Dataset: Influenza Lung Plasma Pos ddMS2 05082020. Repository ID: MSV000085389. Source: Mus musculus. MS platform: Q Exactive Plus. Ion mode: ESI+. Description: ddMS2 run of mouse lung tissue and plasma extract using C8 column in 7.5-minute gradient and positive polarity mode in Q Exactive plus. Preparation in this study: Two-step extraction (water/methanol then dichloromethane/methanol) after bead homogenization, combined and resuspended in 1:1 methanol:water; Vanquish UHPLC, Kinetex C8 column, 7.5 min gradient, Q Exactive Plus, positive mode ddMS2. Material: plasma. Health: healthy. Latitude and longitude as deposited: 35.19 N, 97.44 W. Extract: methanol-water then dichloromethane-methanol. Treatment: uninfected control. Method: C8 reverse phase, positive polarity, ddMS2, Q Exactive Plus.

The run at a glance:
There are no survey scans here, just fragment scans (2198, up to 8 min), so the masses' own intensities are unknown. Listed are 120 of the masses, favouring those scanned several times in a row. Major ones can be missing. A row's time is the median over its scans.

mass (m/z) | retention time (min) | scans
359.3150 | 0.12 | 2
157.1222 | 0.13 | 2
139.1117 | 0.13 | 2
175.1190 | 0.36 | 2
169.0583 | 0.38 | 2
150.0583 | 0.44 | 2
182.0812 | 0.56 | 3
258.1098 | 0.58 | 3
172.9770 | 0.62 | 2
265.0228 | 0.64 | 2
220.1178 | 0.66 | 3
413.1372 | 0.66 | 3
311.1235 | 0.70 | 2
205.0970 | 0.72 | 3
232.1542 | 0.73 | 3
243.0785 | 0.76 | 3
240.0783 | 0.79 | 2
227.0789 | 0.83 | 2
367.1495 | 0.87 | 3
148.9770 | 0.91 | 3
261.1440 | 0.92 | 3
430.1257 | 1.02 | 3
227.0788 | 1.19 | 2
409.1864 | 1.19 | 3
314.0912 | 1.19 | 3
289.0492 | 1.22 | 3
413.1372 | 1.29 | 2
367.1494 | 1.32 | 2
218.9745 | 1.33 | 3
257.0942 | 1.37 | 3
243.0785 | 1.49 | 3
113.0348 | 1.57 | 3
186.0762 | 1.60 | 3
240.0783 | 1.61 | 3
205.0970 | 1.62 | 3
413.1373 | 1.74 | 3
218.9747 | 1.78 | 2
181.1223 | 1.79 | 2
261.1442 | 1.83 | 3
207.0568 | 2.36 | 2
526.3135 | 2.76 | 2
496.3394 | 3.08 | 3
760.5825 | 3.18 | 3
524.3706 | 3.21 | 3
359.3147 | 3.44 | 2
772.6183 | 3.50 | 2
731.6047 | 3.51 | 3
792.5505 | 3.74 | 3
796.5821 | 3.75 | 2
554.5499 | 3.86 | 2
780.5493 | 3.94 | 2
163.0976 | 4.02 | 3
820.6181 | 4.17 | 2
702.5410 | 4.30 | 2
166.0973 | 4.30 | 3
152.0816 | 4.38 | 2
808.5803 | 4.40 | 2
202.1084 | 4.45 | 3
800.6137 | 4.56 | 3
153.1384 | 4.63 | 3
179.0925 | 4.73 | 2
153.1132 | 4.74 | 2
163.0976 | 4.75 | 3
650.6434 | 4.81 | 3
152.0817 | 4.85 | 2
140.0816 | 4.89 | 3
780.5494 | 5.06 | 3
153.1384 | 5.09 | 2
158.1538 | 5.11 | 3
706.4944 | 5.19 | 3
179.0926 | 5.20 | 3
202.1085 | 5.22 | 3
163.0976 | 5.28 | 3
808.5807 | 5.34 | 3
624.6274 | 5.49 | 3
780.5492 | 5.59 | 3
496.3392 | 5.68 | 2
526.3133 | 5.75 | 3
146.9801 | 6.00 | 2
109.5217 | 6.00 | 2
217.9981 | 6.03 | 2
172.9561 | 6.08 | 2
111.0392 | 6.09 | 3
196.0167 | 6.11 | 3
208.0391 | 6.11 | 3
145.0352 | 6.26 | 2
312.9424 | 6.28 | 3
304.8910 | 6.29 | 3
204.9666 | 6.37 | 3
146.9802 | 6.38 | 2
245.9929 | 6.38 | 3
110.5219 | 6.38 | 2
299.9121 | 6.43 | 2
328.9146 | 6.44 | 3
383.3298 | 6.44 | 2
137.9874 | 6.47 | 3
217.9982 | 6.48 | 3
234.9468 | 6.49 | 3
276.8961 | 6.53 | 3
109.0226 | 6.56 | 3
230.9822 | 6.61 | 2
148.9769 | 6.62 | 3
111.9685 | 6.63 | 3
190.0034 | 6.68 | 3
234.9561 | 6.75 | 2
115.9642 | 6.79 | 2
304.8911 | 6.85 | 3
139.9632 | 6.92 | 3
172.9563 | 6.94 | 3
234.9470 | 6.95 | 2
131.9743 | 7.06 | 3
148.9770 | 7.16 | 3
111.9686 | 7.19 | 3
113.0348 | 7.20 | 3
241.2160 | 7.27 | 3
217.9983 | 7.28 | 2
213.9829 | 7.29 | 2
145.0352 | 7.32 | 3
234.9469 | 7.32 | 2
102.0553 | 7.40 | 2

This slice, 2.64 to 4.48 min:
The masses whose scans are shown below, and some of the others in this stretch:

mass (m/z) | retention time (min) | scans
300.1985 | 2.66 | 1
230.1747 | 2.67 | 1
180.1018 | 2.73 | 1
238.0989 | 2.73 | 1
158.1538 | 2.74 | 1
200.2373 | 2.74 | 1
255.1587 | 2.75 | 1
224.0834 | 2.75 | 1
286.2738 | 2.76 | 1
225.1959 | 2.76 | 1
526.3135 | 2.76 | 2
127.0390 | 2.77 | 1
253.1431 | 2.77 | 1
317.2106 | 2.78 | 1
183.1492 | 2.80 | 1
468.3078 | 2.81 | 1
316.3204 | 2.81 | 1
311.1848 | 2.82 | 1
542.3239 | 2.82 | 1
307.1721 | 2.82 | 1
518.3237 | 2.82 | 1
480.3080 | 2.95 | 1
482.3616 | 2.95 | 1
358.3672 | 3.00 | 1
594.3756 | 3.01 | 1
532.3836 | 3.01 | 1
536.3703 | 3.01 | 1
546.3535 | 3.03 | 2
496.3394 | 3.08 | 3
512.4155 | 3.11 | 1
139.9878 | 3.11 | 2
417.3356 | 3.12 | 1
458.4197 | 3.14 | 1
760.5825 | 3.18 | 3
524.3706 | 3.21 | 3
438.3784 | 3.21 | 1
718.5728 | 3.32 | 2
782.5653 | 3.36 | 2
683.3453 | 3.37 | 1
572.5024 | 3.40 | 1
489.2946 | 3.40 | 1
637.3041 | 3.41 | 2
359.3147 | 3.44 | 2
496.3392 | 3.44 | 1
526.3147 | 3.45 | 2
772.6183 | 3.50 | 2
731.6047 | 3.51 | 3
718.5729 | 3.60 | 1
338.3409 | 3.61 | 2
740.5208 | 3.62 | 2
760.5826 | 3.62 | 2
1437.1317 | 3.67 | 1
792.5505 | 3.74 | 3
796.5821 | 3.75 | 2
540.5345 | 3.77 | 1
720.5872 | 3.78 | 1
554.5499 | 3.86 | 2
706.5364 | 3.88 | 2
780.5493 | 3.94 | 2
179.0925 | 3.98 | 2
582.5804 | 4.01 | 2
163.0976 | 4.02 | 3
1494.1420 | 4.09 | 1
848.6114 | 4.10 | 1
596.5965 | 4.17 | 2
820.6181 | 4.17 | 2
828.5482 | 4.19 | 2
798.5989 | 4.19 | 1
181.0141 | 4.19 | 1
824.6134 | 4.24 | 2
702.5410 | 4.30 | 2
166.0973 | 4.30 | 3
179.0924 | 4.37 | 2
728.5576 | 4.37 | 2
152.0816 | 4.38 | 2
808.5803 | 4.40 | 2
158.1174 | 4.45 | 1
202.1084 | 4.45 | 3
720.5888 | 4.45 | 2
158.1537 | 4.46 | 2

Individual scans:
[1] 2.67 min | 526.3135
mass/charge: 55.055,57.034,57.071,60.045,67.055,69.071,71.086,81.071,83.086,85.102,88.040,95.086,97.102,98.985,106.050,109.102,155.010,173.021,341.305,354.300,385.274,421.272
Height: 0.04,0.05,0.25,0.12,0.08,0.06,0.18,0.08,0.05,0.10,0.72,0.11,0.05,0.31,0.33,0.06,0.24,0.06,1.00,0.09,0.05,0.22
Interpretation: Ion formula C24H49NO9P+; adduct and structure open. Estimated probability 1.00. Likely class: Glycerophospholipids.
Assigned peaks: 57.034 C3H5O+; 57.071 C4H9+; 60.045 C2H6NO+; 67.055 C5H7+; 69.071 C5H9+; 71.086 C5H11+; 81.071 C6H9+; 83.086 C6H11+; 85.102 C6H13+; 88.040 C3H6NO2+; 95.086 C7H11+; 97.102 C7H13+; 98.985 H4O4P+; 106.050 C3H8NO3+; 109.102 C8H13+; 155.010 C3H8O5P+; 173.021 C3H10O6P+; 385.274 C18H42O6P+ (C6H7NO3 lost); 421.272 C21H42O6P+ (C3H7NO3 lost)

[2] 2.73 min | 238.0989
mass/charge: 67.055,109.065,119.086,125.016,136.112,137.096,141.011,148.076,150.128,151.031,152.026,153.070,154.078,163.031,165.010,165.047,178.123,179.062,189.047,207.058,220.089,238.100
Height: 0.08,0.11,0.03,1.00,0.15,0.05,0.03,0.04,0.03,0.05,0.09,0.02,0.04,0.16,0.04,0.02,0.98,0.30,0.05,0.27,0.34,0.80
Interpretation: Level 3: C13H16ClNO | [M+H]+ | Ketamine or isomer | CNC1(c2ccccc2Cl)CCCCC1=O. Belongs to Benzene and substituted derivatives.
Assigned peaks: 67.055 C5H7+ (C8H10ClNO lost); 125.016 C7H6Cl+ (C6H11NO lost); 141.011 C7H6ClO+ (C6H11N lost); 151.031 C9H8Cl+ (C4H9NO lost); 152.026 C8H7ClN+ (C5H10O lost); 163.031 C10H8Cl+ (C3H9NO lost); 165.010 C9H6ClO+ (C4H11N lost); 165.047 C10H10Cl+ (C3H7NO lost); 179.062 C11H12Cl+ (C2H5NO lost); 189.047 C12H10Cl+; 207.058 C12H12ClO+ (CH5N lost); 220.089 C13H15ClN+ (H2O lost); 238.100 C13H17ClNO+ precursor

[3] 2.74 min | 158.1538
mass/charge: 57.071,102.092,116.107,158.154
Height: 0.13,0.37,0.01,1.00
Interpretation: C9H20NO+; most likely C9H19NO as [M+H]+. No structure assigned. Estimated probability 0.98.
Assigned peaks: 57.071 C4H9+ (C5H11NO lost); 102.092 C5H12NO+ (C4H8 lost); 158.154 C9H20NO+ precursor

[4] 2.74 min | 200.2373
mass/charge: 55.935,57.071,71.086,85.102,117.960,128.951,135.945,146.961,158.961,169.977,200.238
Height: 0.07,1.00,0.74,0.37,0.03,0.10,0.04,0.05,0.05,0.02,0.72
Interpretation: Ion formula C13H30N+; adduct and structure open. Estimated probability 1.00. Likely class: Organonitrogen compounds.
Assigned peaks: 57.071 C4H9+ (C9H21N lost); 71.086 C5H11+ (C8H19N lost); 85.102 C6H13+ (C7H17N lost); 200.238 C13H30N+ precursor

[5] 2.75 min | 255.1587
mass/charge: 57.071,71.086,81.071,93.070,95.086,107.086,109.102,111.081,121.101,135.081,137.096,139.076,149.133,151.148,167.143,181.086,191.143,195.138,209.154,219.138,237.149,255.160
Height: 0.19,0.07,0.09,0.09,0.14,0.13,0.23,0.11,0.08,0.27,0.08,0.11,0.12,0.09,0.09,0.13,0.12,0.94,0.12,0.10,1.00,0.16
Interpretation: C14H23O4+; most likely C14H22O4 as [M+H]+. No structure assigned. Estimated probability 0.89.
Assigned peaks: 57.071 C4H9+ (C10H14O4 lost); 71.086 C5H11+ (C9H12O4 lost); 81.071 C6H9+ (C8H14O4 lost); 93.070 C7H9+ (C7H14O4 lost); 95.086 C7H11+ (C7H12O4 lost); 107.086 C8H11+ (C6H12O4 lost); 109.102 C8H13+ (C6H10O4 lost); 111.081 C7H11O+ (C7H12O3 lost); 121.101 C9H13+ (C5H10O4 lost); 135.081 C9H11O+ (C5H12O3 lost); 137.096 C9H13O+ (C5H10O3 lost); 139.076 C8H11O2+ (C6H12O2 lost); 149.133 C11H17+ (C3H6O4 lost); 151.148 C11H19+ (C3H4O4 lost); 167.143 C11H19O+ (C3H4O3 lost); 181.086 C10H13O3+ (C4H10O lost); 191.143 C13H19O+ (CH2O2 + H2O lost); 195.138 C12H19O2+ (C2H4O2 lost); 209.154 C13H21O2+ (CH2O2 lost); 219.138 C14H19O2+ (2 H2O lost); 237.149 C14H21O3+ (H2O lost); 255.160 C14H23O4+ precursor

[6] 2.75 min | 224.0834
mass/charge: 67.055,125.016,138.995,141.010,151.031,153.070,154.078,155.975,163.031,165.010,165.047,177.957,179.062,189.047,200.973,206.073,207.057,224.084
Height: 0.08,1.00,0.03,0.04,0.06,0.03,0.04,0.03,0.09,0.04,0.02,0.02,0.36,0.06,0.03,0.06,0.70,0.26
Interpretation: [M+H]+ of Norketamine (C12H14ClNO); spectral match. NC1(c2ccccc2Cl)CCCCC1=O.
Assigned peaks: 67.055 C5H7+ (C7H8ClNO lost); 125.016 C7H6Cl+ chlorobenzyl; 138.995 C7H4ClO+ (C5H11N lost); 141.010 C7H6ClO+ (C5H9N lost); 151.031 C9H8Cl+ (C3H7NO lost); 163.031 C10H8Cl+ (C2H7NO lost); 165.010 C9H6ClO+ (C3H9N lost); 165.047 C10H10Cl+ (C2H5NO lost); 179.062 C11H12Cl+ (CH3NO lost); 189.047 C12H10Cl+ (H2O + NH3 lost); 206.073 C12H13ClN+ (H2O lost); 207.057 C12H12ClO+ (NH3 lost); 224.084 C12H15ClNO+ precursor

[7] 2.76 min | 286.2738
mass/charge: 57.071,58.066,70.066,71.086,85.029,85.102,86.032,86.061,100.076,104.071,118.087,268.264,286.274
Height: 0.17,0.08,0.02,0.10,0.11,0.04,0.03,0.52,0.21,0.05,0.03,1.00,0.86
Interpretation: C17H36NO2+; most likely C17H35NO2 as [M+H]+. No structure assigned. Estimated probability 0.89.
Assigned peaks: 57.071 C4H9+; 58.066 C3H8N+; 71.086 C5H11+; 85.029 C4H5O2+; 85.102 C6H13+; 86.061 C4H8NO+; 100.076 C5H10NO+ (C12H26O lost); 104.071 C4H10NO2+ (C13H26 lost); 268.264 C17H34NO+ (H2O lost); 286.274 C17H36NO2+ precursor

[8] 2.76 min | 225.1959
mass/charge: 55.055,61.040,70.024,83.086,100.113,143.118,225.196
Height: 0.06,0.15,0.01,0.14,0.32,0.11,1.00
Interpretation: Level 2: Dicyclohexylurea | C13H24N2O | [M+H]+ | O=C(NC1CCCCC1)NC1CCCCC1.
Assigned peaks: 55.055 C4H7+ (C9H18N2O lost); 83.086 C6H11+ (C7H14N2O lost); 100.113 C6H14N+ (C7H11NO lost); 143.118 C7H15N2O+ (C6H10 lost); 225.196 C13H25N2O+ precursor

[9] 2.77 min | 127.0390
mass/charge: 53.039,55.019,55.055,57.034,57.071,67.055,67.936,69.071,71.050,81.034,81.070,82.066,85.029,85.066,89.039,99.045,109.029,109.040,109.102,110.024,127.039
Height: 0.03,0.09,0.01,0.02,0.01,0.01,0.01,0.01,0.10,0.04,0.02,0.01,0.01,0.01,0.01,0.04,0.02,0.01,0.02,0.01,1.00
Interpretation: Ion formula C6H7O3+; adduct and structure open. Estimated probability 1.00. Likely class: Pyrans.
Assigned peaks: 53.039 C4H5+ (C2H2O3 lost); 55.019 C3H3O+ (C3H4O2 lost); 55.055 C4H7+ (C2O3 lost); 57.034 C3H5O+ (C3H2O2 lost); 71.050 C4H7O+ (C2O2 lost); 81.034 C5H5O+ (CH2O2 lost); 85.029 C4H5O2+ (C2H2O lost); 99.045 C5H7O2+ (CO lost); 109.029 C6H5O2+ (H2O lost); 127.039 C6H7O3+ precursor

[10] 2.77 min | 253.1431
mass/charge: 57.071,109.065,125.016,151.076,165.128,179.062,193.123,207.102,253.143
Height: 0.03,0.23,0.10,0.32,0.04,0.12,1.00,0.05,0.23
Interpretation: C14H21O4+; most likely C14H20O4 as [M+H]+. No structure assigned. Estimated probability 0.95.
Assigned peaks: 109.065 C7H9O+ (C7H12O3 lost); 151.076 C9H11O2+ (C5H10O2 lost); 165.128 C11H17O+ (C3H4O3 lost); 193.123 C12H17O2+ (C2H4O2 lost); 207.102 C12H15O3+ (C2H6O lost); 253.143 C14H21O4+ precursor

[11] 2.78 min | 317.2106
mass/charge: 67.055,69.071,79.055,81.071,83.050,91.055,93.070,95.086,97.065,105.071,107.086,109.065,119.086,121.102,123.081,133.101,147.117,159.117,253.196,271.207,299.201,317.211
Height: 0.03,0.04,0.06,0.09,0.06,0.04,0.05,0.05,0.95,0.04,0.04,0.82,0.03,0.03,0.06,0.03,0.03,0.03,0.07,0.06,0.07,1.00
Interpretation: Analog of Testosterone propionate (CCC(=O)OC1CCC2C3CC=C4CC(=O)CCC4(C)C3CCC12C); mass difference -28.0313, -C2H4. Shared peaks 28, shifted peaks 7. Formula C20H28O3, [M+H]+. The link is tentative.
Assigned peaks: 67.055 C5H7+; 69.071 C5H9+; 79.055 C6H7+; 81.071 C6H9+; 83.050 C5H7O+; 91.055 C7H7+; 93.070 C7H9+; 95.086 C7H11+; 97.065 C6H9O+; 105.071 C8H9+; 107.086 C8H11+; 109.065 C7H9O+; 119.086 C9H11+ (C11H18O3 lost); 121.102 C9H13+ (C11H16O3 lost); 123.081 C8H11O+ (C12H18O2 lost); 133.101 C10H13+ (C10H16O3 lost); 147.117 C11H15+ (C9H14O3 lost); 159.117 C12H15+ (C8H14O3 lost); 253.196 C19H25+ (CH2O2 + H2O lost); 271.207 C19H27O+ (CH2O2 lost); 317.211 C20H29O3+ precursor

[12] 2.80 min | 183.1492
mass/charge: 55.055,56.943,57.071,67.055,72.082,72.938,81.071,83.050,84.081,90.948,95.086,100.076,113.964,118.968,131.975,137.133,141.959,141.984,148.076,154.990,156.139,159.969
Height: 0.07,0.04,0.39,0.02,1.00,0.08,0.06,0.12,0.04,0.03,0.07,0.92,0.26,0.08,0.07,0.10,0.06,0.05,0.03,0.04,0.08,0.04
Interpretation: Ion formula C10H19N2O+; adduct and structure open. Estimated probability 1.00.
Assigned peaks: 55.055 C4H7+ (C6H12N2O lost); 57.071 C4H9+ (C6H10N2O lost); 72.082 C4H10N+ (C6H9NO lost); 81.071 C6H9+ (C4H10N2O lost); 83.050 C5H7O+ (C5H12N2 lost); 95.086 C7H11+ (C3H8N2O lost); 100.076 C5H10NO+ (C5H9N lost); 156.139 C9H18NO+ (HCN lost)

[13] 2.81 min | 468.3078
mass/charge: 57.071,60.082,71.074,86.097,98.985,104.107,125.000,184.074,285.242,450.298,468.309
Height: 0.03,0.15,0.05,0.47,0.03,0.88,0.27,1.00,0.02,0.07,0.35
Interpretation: LPC 14:0, C22H46NO7P, [M+H]+; lysophosphatidylcholine by its class-specific fragments.
Assigned peaks: 60.082 C3H10N+; 86.097 C5H12N+; 104.107 C5H14NO+; 125.000 C2H6O4P+; 184.074 C5H15NO4P+; 450.298 C22H45NO6P+ (H2O lost); 468.309 C22H47NO7P+ precursor

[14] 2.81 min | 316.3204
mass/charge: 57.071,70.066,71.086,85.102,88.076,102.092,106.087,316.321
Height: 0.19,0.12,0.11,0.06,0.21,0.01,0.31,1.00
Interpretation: Ion formula C19H42NO2+; adduct and structure open. Estimated probability 1.00.
Assigned peaks: 57.071 C4H9+; 71.086 C5H11+; 85.102 C6H13+; 316.321 C19H42NO2+ precursor

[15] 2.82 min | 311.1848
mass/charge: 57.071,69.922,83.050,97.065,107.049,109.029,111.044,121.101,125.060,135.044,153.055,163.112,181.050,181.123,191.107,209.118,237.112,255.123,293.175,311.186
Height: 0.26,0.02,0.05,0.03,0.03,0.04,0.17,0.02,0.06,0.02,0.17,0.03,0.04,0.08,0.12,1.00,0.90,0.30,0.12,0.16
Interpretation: Ion formula C17H27O5+; adduct and structure open. Estimated probability 0.99.
Assigned peaks: 57.071 C4H9+; 83.050 C5H7O+; 111.044 C6H7O2+; 125.060 C7H9O2+ (C10H18O3 lost); 153.055 C8H9O3+ (C9H18O2 lost); 181.050 C9H9O4+ (C8H18O lost); 181.123 C11H17O2+ (C6H10O3 lost); 191.107 C12H15O2+ (C5H12O3 lost); 209.118 C12H17O3+ (C5H10O2 lost); 237.112 C13H17O4+ (C4H10O lost); 255.123 C13H19O5+ (C4H8 lost); 293.175 C17H25O4+ (H2O lost); 311.186 C17H27O5+ precursor

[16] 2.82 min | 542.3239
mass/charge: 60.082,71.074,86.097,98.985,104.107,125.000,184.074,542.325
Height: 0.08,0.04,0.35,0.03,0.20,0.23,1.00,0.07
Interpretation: Level 3: LPC 20:5 | C28H48NO7P | [M+H]+. Double-bond position and branching are not determined.
Assigned peaks: 60.082 C3H10N+; 86.097 C5H12N+; 104.107 C5H14NO+; 125.000 C2H6O4P+; 184.074 C5H15NO4P+; 542.325 C28H49NO7P+ precursor

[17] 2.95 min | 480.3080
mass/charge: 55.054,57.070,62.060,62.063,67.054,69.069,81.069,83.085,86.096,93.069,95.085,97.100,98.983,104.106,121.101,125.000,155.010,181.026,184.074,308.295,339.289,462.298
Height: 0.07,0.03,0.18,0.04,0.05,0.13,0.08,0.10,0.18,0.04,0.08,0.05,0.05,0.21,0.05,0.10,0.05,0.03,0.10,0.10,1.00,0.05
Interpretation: Ion formula C23H47NO7P+; adduct and structure open. Estimated probability 1.00. Likely class: Glycerophospholipids.
Assigned peaks: 55.054 C4H7+; 62.060 C2H8NO+; 67.054 C5H7+; 69.069 C5H9+; 81.069 C6H9+; 83.085 C6H11+; 121.101 C9H13+; 125.000 C2H6O4P+; 155.010 C3H8O5P+; 184.074 C5H15NO4P+; 308.295 C20H38NO+ (C3H9O6P lost); 339.289 C21H39O3+ (C2H8NO4P lost); 462.298 C23H45NO6P+ (H2O lost)

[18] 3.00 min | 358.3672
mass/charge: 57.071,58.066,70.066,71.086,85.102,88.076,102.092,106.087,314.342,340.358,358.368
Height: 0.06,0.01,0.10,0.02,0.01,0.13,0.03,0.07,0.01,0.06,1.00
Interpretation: Ion formula C22H48NO2+; adduct and structure open. Estimated probability 1.00.
Assigned peaks: 57.071 C4H9+; 71.086 C5H11+; 85.102 C6H13+; 314.342 C20H44NO+ (C2H4O lost); 340.358 C22H46NO+ (H2O lost); 358.368 C22H48NO2+ precursor

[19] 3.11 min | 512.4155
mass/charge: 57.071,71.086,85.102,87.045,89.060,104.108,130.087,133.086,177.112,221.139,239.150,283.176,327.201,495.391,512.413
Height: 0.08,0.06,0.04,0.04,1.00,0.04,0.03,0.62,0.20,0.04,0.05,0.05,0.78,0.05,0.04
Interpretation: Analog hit: Polidocanol | CCCCCCCCCCCCOCCOCCOCCOCCOCCOCCOCCOCCOCCO | [M+NH4]+ | delta -88.0524 | -C4H8O2. (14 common, 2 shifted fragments) So [M+NH4]+ of C26H54O8. Treat the relationship as a lead only.
Assigned peaks: 57.071 C4H9+; 71.086 C5H11+; 85.102 C6H13+; 87.045 C4H7O2+; 89.060 C4H9O2+; 133.086 C6H13O3+; 177.112 C8H17O4+; 221.139 C10H21O5+; 239.150 C10H23O6+; 283.176 C12H27O7+; 327.201 C14H31O8+ (C12H27N lost); 495.391 C26H55O8+ (NH3 lost); 512.413 C26H58NO8+ precursor

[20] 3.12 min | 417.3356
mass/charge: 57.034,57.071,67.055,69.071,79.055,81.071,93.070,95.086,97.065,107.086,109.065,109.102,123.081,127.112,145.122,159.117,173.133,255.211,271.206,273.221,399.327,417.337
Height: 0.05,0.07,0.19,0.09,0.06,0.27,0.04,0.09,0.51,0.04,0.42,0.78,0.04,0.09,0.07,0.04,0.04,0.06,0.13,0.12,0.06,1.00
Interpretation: Level 3: related to the [M+H]+ ion of testosterone 4-methylvalerate, CC(C)CCC(=O)OC1CCC2C3CCC4=CC(=O)CCC4(C)C3CCC12C, with +C2H6 (+30.0470 Da). 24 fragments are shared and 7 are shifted. Formula C27H44O3, [M+H]+. Treat the relationship as a lead only.
Assigned peaks: 67.055 C5H7+; 69.071 C5H9+; 79.055 C6H7+; 81.071 C6H9+; 93.070 C7H9+; 95.086 C7H11+; 97.065 C6H9O+; 107.086 C8H11+; 109.065 C7H9O+; 109.102 C8H13+; 123.081 C8H11O+; 127.112 C8H15O+; 159.117 C12H15+; 173.133 C13H17+; 417.337 C27H45O3+ precursor

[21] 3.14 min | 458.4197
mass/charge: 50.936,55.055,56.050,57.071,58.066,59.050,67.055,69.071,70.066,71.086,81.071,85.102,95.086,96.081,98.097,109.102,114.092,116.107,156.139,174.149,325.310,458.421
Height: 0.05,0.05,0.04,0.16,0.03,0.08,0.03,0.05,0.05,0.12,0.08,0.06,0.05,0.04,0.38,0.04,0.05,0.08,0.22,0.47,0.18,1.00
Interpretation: Ion formula C27H56NO4+; adduct and structure open. Estimated probability 0.97. Likely class: Fatty Acyls.
Assigned peaks: 55.055 C4H7+; 56.050 C3H6N+; 57.071 C4H9+; 58.066 C3H8N+; 59.050 C3H7O+; 67.055 C5H7+; 69.071 C5H9+; 70.066 C4H8N+; 71.086 C5H11+; 81.071 C6H9+; 85.102 C6H13+; 95.086 C7H11+; 96.081 C6H10N+; 98.097 C6H12N+; 109.102 C8H13+; 114.092 C6H12NO+; 116.107 C6H14NO+; 156.139 C9H18NO+; 174.149 C9H20NO2+; 325.310 C21H41O2+ (C6H15NO2 lost); 458.421 C27H56NO4+ precursor

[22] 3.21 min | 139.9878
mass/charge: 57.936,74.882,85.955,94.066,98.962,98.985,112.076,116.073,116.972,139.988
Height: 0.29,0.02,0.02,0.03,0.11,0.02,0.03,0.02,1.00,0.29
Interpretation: Reads as inorganic or metal-containing ion. Estimated probability 0.80.

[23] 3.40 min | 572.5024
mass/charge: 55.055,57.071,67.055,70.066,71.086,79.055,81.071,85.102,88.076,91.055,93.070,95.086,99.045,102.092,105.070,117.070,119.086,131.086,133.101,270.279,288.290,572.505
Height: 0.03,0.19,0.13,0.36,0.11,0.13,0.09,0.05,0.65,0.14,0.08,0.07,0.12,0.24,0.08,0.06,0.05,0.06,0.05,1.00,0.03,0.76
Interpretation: Formula only (level 4): ion C37H66NO3+; adduct uncertain.
Assigned peaks: 57.071 C4H9+; 67.055 C5H7+; 70.066 C4H8N+; 71.086 C5H11+; 79.055 C6H7+; 81.071 C6H9+; 85.102 C6H13+; 88.076 C4H10NO+; 91.055 C7H7+; 93.070 C7H9+; 95.086 C7H11+; 99.045 C5H7O2+; 102.092 C5H12NO+; 105.070 C8H9+; 117.070 C9H9+; 119.086 C9H11+; 131.086 C10H11+; 133.101 C10H13+; 270.279 C17H36NO+; 572.505 C37H66NO3+ precursor

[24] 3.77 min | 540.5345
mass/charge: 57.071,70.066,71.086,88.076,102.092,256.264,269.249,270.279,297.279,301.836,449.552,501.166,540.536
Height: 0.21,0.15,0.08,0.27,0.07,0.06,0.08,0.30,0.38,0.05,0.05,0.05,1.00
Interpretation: Ion formula C34H70NO3+; adduct and structure open. Estimated probability 0.97.
Assigned peaks: 57.071 C4H9+; 70.066 C4H8N+; 71.086 C5H11+; 88.076 C4H10NO+; 102.092 C5H12NO+; 256.264 C16H34NO+; 269.249 C17H33O2+; 297.279 C19H37O2+; 540.536 C34H70NO3+ precursor

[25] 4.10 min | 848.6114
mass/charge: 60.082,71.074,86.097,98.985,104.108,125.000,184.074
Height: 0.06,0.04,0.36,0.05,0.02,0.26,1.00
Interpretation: Ion formula C49H87NO8P+; adduct and structure open. Estimated probability 0.99.
Assigned peaks: 60.082 C3H10N+; 86.097 C5H12N+; 98.985 H4O4P+; 125.000 C2H6O4P+; 184.074 C5H15NO4P+

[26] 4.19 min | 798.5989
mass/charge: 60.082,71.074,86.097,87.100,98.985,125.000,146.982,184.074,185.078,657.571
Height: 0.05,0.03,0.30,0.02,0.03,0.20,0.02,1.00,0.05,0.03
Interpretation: Ion formula probably C45H85NO8P+.
Assigned peaks: 60.082 C3H10N+; 86.097 C5H12N+; 125.000 C2H6O4P+; 184.074 C5H15NO4P+

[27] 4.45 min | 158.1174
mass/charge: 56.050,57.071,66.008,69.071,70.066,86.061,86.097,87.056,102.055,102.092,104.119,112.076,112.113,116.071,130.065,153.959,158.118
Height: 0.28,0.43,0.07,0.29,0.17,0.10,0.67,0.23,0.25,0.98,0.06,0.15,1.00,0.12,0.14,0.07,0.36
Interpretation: C8H16NO2+; most likely C8H15NO2 as [M+H]+. No structure assigned. Estimated probability 0.91.
Assigned peaks: 56.050 C3H6N+ (C5H10O2 lost); 57.071 C4H9+ (C4H7NO2 lost); 69.071 C5H9+ (C3H7NO2 lost); 70.066 C4H8N+ (C4H8O2 lost); 86.061 C4H8NO+ (C4H8O lost); 86.097 C5H12N+ (C3H4O2 lost); 102.055 C4H8NO2+ (C4H8 lost); 102.092 C5H12NO+ (C3H4O lost); 112.076 C6H10NO+ (C2H6O lost); 112.113 C7H14N+ (CH2O2 lost); 116.071 C5H10NO2+ (C3H6 lost); 158.118 C8H16NO2+ precursor

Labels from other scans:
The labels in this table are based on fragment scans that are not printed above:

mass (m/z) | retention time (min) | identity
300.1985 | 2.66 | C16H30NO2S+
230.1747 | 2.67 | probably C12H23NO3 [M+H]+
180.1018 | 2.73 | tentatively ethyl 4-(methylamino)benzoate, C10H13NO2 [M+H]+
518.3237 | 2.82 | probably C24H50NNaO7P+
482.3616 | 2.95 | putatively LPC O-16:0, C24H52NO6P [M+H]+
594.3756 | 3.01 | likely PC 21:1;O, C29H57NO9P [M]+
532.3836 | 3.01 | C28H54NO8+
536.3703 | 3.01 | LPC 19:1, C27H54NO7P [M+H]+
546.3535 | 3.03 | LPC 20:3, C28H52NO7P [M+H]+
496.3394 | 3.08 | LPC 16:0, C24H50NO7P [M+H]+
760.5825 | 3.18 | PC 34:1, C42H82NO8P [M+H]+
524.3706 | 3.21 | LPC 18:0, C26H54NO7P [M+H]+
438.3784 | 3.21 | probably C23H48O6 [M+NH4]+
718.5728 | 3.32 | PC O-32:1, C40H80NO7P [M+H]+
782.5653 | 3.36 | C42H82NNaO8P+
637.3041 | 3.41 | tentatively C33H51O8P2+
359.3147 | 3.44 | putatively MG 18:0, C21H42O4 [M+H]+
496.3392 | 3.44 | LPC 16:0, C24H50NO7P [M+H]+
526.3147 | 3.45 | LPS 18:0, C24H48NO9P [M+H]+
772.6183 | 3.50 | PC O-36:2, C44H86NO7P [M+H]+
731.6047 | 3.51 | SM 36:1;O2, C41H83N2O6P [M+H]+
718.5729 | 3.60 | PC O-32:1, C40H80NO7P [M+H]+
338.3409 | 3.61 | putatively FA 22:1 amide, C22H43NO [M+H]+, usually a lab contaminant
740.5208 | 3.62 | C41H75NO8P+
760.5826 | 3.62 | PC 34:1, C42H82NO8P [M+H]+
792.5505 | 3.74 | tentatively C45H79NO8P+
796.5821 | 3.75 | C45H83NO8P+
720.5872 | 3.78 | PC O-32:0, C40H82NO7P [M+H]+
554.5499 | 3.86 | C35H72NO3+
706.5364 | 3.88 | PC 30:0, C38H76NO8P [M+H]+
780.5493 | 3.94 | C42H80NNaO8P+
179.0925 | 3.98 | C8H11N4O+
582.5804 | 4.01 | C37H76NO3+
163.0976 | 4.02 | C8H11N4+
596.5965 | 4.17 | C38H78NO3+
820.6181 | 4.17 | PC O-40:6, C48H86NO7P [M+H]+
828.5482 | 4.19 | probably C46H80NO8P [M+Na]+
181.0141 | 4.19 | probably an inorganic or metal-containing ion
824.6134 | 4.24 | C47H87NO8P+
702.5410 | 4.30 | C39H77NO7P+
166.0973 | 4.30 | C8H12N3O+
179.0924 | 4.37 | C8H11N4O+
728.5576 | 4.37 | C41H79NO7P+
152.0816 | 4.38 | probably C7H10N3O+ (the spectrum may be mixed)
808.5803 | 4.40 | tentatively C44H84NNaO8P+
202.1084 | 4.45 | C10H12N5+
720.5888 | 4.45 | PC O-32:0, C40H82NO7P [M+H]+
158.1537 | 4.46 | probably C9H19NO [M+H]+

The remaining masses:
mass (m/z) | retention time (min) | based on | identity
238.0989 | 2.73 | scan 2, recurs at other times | tentatively Ketamine or an isomer, C13H16ClNO [M+H]+ (perhaps background, or a peak's tail)
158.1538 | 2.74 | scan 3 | probably C9H19NO [M+H]+
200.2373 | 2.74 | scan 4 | C13H30N+
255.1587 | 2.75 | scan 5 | probably C14H22O4 [M+H]+
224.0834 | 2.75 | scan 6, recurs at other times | putatively Norketamine, C12H14ClNO [M+H]+ (perhaps background, or a peak's tail)
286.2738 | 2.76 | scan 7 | probably C17H35NO2 [M+H]+
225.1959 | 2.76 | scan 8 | putatively Dicyclohexylurea, C13H24N2O [M+H]+, usually a lab contaminant
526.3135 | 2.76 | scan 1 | C24H49NO9P+
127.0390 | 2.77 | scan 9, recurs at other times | C6H7O3+ (perhaps background, or a peak's tail)
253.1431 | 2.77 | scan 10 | probably C14H20O4 [M+H]+
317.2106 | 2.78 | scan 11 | probably C20H28O3 [M+H]+
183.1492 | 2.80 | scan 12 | C10H19N2O+
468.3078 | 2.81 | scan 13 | LPC 14:0, C22H46NO7P [M+H]+
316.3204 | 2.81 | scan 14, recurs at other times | C19H42NO2+ (perhaps background, or a peak's tail)
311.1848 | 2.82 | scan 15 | C17H27O5+
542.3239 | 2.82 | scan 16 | LPC 20:5, C28H48NO7P [M+H]+
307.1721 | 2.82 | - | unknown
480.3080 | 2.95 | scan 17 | C23H47NO7P+
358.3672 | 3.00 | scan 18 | C22H48NO2+
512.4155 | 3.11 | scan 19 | probably C26H54O8 [M+NH4]+, in a PEG-type series, so probably a contaminant
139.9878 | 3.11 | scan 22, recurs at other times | probably an inorganic or metal-containing ion (perhaps background, or a peak's tail)
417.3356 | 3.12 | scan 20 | probably C27H44O3 [M+H]+
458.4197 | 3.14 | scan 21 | C27H56NO4+
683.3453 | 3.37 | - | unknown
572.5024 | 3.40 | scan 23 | C37H66NO3+
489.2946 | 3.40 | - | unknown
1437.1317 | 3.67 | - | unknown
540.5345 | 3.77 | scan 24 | C34H70NO3+
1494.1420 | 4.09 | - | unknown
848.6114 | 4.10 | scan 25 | C49H87NO8P+
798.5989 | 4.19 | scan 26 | tentatively C45H85NO8P+
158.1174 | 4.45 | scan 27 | probably C8H15NO2 [M+H]+